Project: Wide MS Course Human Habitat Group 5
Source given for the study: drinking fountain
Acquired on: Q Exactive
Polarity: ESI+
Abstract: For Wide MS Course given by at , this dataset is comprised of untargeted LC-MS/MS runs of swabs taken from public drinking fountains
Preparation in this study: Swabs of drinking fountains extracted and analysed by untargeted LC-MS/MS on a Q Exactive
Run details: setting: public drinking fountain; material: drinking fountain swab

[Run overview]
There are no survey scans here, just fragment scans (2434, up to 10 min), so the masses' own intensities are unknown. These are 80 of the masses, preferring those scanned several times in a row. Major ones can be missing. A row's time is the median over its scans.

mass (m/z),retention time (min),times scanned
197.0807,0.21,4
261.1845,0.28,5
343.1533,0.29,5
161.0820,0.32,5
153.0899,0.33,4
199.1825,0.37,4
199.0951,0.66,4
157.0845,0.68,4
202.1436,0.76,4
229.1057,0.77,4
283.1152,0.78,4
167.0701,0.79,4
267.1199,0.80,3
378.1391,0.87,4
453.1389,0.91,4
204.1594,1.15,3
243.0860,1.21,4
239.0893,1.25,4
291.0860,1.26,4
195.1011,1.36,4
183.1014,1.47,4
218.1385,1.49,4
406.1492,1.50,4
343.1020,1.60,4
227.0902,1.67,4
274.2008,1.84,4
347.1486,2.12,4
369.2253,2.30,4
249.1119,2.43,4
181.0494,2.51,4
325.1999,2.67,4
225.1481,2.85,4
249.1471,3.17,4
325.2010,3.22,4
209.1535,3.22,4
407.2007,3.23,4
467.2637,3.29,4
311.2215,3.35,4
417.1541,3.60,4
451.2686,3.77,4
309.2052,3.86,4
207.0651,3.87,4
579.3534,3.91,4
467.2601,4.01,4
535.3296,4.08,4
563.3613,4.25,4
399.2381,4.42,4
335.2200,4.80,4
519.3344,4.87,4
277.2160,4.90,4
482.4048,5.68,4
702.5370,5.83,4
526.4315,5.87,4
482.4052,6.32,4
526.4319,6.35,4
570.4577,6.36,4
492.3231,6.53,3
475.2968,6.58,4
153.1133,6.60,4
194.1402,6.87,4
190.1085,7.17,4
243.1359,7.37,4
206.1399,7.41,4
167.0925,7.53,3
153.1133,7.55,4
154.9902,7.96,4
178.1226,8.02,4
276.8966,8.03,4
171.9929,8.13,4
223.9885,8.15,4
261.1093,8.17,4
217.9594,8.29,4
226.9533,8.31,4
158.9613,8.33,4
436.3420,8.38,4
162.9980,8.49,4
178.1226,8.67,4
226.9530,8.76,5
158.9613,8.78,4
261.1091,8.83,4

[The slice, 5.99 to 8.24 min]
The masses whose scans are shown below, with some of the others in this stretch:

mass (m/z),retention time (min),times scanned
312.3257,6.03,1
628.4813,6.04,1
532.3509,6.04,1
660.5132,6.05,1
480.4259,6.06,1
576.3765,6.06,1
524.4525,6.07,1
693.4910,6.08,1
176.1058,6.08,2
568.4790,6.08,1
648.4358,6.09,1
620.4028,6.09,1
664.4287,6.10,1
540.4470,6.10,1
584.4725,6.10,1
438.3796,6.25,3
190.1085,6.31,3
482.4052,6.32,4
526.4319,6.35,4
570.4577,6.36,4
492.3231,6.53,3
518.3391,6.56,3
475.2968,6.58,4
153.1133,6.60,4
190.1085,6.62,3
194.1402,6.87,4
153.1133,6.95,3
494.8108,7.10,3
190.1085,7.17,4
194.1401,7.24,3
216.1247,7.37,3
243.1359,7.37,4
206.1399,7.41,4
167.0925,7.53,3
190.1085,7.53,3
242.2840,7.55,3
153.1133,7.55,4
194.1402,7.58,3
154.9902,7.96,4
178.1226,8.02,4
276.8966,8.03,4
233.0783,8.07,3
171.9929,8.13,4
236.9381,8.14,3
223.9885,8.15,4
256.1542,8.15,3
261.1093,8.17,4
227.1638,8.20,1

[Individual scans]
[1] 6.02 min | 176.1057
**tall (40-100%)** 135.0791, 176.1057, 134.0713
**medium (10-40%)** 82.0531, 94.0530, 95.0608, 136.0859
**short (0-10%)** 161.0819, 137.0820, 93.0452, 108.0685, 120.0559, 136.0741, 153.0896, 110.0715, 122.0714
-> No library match. No formula scored well. By mass alone: 137.0820 C6H9N4+, 134.0713 C7H8N3+, 120.0559 C6H6N3+, 110.0715 C5H8N3+.

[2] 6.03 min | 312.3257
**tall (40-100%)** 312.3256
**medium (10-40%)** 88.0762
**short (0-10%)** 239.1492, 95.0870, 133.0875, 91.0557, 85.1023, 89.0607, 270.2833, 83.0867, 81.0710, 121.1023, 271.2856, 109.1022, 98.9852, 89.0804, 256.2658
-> Assigned product ions: 109.1022 C8H13+, 88.0762 C4H10NO+. Likely formula C20H41NO ([M+H]+, ion C20H42NO+). Confidence 0.81.
Candidates for C20H41NO [M+H]+, with the chance of each: N-octadecylacetamide, CCCCCCCCCCCCCCCCCCNC(C)=O 0.05; 4-hexadecylmorpholine, CCCCCCCCCCCCCCCCN1CCOCC1 0.05; N-hexadecylbutanamide, CCCCCCCCCCCCCCCCNC(=O)CCC 0.04; none of these 0.86

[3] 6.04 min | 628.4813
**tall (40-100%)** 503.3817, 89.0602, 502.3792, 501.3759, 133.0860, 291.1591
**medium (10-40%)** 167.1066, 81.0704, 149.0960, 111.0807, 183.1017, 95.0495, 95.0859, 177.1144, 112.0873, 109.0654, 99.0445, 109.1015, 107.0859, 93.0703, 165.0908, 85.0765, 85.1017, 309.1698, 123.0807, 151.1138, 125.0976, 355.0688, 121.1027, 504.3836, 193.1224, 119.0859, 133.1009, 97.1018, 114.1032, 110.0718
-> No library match. No formula scored well. By mass alone: 111.0807 C7H11O+, 95.0859 C7H11+, 95.0495 C6H7O+, 89.0602 C4H9O2+, 81.0704 C6H9+. Often a marker: 89.0602 (polyethylene glycol unit); isomers are possible.

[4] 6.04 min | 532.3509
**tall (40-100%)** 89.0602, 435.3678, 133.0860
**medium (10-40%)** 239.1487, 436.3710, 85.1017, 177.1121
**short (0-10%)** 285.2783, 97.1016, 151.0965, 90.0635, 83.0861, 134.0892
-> Fragments: 435.3678 C24H51O6+, 285.2783 C18H37O2+, 239.1487 C10H23O6+, 177.1121 C8H17O4+, 89.0602 C4H9O2+, 85.1017 C6H13+. Tentatively CCCCCCCCCCCCCCOCCOCCOCCOCCOCCOS(=O)(=O)O or a related isomer (C24H50O9S, [M+NH4]+). Confidence 0.59. Likely class: Organic sulfuric acids and derivatives.

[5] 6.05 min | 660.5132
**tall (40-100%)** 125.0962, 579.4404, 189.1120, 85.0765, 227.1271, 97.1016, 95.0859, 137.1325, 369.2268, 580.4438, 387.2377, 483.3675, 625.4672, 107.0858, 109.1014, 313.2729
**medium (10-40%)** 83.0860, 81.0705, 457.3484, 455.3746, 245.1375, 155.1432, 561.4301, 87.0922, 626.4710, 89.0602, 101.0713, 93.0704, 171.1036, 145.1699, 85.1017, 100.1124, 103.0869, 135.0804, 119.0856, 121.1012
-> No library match. No formula scored well. By mass alone: 137.1325 C10H17+, 107.0858 C8H11+, 97.1016 C7H13+, 95.0859 C7H11+, 85.0765 C4H9N2+.

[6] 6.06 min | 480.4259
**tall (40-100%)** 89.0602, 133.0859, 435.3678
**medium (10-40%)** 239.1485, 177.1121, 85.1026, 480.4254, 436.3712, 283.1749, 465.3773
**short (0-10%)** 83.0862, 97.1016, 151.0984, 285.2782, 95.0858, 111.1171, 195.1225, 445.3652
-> Peaks explained: 435.3678 C24H51O6+, 239.1485 C10H23O6+, 83.0862 C6H11+. Tentatively 2-[2-[2-[2-(2-hexadecoxyethoxy)ethoxy]ethoxy]ethoxy]ethanol, CCCCCCCCCCCCCCCCOCCOCCOCCOCCOCCO or a related isomer (C26H54O6, [M+NH4]+). Confidence 0.57.

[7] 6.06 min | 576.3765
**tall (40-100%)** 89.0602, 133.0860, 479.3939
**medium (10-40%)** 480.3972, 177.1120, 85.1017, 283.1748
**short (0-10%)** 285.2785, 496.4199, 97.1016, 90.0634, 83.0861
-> Tentatively CCCCCCCCCCCCCCOCCOCCOCCOCCOCCOCCOS(=O)(=O)O or a related isomer (C26H54O10S, [M+NH4]+). Confidence 0.54.

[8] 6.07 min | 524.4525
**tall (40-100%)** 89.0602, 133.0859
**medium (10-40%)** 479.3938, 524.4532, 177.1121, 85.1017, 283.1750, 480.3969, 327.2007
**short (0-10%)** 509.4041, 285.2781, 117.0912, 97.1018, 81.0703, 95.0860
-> Likely formula C28H58O7 ([M+NH4]+, ion C28H62NO7+). Confidence 0.85.
Candidates for C28H58O7 [M+NH4]+, with the chance of each: CCCCCCCCCCCCCCCCOCCOCCOCCOCCOCCOCCO 0.50; none of these 0.50

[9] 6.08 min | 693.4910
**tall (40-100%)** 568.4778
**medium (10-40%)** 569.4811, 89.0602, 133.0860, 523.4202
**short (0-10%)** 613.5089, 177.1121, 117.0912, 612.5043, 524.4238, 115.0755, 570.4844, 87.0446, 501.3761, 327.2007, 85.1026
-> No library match. No formula scored well. By mass alone: 117.0912 C6H13O2+, 115.0755 C6H11O2+, 89.0602 C4H9O2+. Often a marker: 89.0602 (polyethylene glycol unit); isomers are possible.

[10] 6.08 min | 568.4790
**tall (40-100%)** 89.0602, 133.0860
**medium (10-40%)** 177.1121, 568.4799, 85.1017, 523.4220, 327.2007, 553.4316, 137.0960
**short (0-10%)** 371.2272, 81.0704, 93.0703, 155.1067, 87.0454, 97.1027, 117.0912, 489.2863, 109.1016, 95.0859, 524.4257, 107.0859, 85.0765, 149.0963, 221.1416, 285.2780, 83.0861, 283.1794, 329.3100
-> Tentatively CCCCCCCCCCCCCCCCOCCOCCOCCOCCOCCOCCOCCO or a related isomer (C30H62O8, [M+NH4]+). Confidence 0.52.
Candidates for C30H62O8 [M+NH4]+, with the chance of each: CCCCCCCCCCCCCCCCOCCOCCOCCOCCOCCOCCOCCO 0.43; none of these 0.57

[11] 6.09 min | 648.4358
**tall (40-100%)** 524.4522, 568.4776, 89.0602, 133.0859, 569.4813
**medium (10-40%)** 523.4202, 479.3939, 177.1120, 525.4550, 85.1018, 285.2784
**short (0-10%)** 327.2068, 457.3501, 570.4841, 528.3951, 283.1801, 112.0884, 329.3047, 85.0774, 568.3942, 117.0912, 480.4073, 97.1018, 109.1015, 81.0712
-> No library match. No formula scored well. By mass alone: 89.0602 C4H9O2+, 85.1018 C6H13+. Often a marker: 89.0602 (polyethylene glycol unit); isomers are possible.

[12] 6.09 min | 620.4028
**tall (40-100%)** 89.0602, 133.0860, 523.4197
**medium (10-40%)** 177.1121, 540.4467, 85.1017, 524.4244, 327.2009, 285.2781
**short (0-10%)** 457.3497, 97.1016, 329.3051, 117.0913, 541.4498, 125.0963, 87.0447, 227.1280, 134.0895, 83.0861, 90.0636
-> Likely CCCCCCCCCCCCCCOCCOCCOCCOCCOCCOCCOCCOS(=O)(=O)O or a close isomer (C28H58O11S, [M+NH4]+). Confidence 0.71. Likely class: Organic sulfuric acids and derivatives.

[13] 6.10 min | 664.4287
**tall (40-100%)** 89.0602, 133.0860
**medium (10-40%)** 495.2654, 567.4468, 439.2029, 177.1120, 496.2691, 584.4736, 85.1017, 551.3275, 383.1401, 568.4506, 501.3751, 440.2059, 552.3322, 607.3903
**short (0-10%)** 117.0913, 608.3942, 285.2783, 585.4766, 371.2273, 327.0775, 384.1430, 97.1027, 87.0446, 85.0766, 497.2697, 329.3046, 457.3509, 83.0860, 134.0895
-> Assigned product ions: 567.4468 C30H63O9+, 89.0602 C4H9O2+. Likely formula C30H62O12S ([M+NH4]+, ion C30H66NO12S+). Confidence 0.90. Likely class: Organic sulfuric acids and derivatives.
Candidates for C30H62O12S [M+NH4]+, with the chance of each: CCCCCCCCCCCCCCOCCOCCOCCOCCOCCOCCOCCOCCOS(=O)(=O)O 0.50; none of these 0.50

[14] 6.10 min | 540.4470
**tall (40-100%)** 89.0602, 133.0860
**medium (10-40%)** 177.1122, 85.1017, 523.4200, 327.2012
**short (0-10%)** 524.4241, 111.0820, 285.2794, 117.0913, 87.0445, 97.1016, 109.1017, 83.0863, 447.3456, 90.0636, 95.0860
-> Assigned ions: 523.4200 C28H59O8+, 327.2012 C14H31O8+, 285.2794 C18H37O2+, 85.1017 C6H13+. Tentatively CCCCCCCCCCCCCCOCCOCCOCCOCCOCCOCCOCCO or a related isomer (C28H58O8, [M+NH4]+). Confidence 0.51. Likely class: Organooxygen compounds.

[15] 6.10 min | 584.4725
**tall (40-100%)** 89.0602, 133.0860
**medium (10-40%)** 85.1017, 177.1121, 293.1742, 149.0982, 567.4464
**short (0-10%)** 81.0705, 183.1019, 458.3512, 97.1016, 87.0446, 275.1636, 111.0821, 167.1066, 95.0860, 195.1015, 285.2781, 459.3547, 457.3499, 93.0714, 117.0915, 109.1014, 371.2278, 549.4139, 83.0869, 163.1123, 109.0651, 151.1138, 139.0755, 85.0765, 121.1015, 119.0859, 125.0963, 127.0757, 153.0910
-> Likely formula C30H62O9 ([M+NH4]+, ion C30H66NO9+). Confidence 0.75.
Candidates for C30H62O9 [M+NH4]+, with the chance of each: CCCCCCCCCCCCCCOCCOCCOCCOCCOCCOCCOCCOCCO 0.44; none of these 0.56

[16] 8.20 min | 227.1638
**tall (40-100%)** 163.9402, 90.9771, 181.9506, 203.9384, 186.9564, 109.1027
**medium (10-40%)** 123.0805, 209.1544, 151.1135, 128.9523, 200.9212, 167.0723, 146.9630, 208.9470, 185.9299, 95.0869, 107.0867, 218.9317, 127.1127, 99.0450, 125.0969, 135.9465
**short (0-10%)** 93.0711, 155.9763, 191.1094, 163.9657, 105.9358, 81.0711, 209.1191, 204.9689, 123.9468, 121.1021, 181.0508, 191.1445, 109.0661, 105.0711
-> Ion formula C13H23O3+; adduct and structure open. This scan alone may not settle the call. Some main peaks are unassigned, so the spectrum may be mixed.

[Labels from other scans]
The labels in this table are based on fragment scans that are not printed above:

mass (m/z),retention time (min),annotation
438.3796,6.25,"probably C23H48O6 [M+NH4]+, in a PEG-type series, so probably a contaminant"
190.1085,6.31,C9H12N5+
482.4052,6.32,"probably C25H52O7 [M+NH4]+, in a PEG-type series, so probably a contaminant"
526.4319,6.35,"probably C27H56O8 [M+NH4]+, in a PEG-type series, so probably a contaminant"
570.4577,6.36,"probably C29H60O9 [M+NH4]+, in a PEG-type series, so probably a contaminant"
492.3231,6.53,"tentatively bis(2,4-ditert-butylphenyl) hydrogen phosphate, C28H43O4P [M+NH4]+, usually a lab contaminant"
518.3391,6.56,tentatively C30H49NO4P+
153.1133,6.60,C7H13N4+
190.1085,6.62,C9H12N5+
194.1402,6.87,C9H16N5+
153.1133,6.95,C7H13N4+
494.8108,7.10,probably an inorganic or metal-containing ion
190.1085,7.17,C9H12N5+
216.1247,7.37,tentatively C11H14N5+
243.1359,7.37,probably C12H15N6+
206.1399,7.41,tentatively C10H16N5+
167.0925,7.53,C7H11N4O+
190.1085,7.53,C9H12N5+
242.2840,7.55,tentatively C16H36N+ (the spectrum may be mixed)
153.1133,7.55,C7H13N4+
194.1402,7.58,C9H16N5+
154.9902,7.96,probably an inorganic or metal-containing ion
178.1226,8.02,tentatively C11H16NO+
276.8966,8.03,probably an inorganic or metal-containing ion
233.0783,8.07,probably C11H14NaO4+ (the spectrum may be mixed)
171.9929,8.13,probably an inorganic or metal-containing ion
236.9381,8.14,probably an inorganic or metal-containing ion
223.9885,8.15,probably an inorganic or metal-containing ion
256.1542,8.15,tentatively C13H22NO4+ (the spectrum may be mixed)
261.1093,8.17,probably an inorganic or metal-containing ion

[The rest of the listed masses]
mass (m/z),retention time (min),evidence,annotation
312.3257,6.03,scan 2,probably C20H41NO [M+H]+
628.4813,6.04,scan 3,unlabelled
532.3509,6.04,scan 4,"tentatively CCCCCCCCCCCCCCOCCOCCOCCOCCOCCOS(=O)(=O)O or an isomer, C24H50O9S [M+NH4]+, usually a lab contaminant"
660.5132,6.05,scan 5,unlabelled
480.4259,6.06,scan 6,"tentatively 2-[2-[2-[2-(2-hexadecoxyethoxy)ethoxy]ethoxy]ethoxy]ethanol or an isomer, C26H54O6 [M+NH4]+, usually a lab contaminant"
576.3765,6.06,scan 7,"tentatively CCCCCCCCCCCCCCOCCOCCOCCOCCOCCOCCOS(=O)(=O)O or an isomer, C26H54O10S [M+NH4]+, usually a lab contaminant"
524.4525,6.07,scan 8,"probably C28H58O7 [M+NH4]+, in a PEG-type series, so probably a contaminant"
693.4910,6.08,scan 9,unlabelled
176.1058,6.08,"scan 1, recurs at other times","unlabelled (perhaps background, or a peak's tail)"
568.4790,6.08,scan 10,"tentatively CCCCCCCCCCCCCCCCOCCOCCOCCOCCOCCOCCOCCO or an isomer, C30H62O8 [M+NH4]+, usually a lab contaminant"
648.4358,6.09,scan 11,unlabelled
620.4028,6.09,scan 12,"likely CCCCCCCCCCCCCCOCCOCCOCCOCCOCCOCCOCCOS(=O)(=O)O or an isomer, C28H58O11S [M+NH4]+, usually a lab contaminant"
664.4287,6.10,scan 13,"probably C30H62O12S [M+NH4]+, in a PEG-type series, so probably a contaminant"
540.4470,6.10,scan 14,"tentatively CCCCCCCCCCCCCCOCCOCCOCCOCCOCCOCCOCCO or an isomer, C28H58O8 [M+NH4]+, usually a lab contaminant"
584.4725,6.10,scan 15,"probably C30H62O9 [M+NH4]+, in a PEG-type series, so probably a contaminant"
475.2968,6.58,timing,"probably [M+H]+ of the molecule that gives 492.3231 (C28H43O4P), usually a lab contaminant"
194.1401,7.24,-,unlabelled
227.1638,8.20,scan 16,probably C13H23O3+ (the spectrum may be mixed)

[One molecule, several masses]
- At 6.53 min, 2 masses probably come from one molecule, tentatively bis(2,4-ditert-butylphenyl) hydrogen phosphate (C28H43O4P), usually a lab contaminant: 492.3231 [M+NH4]+ and 475.2968 [M+H]+.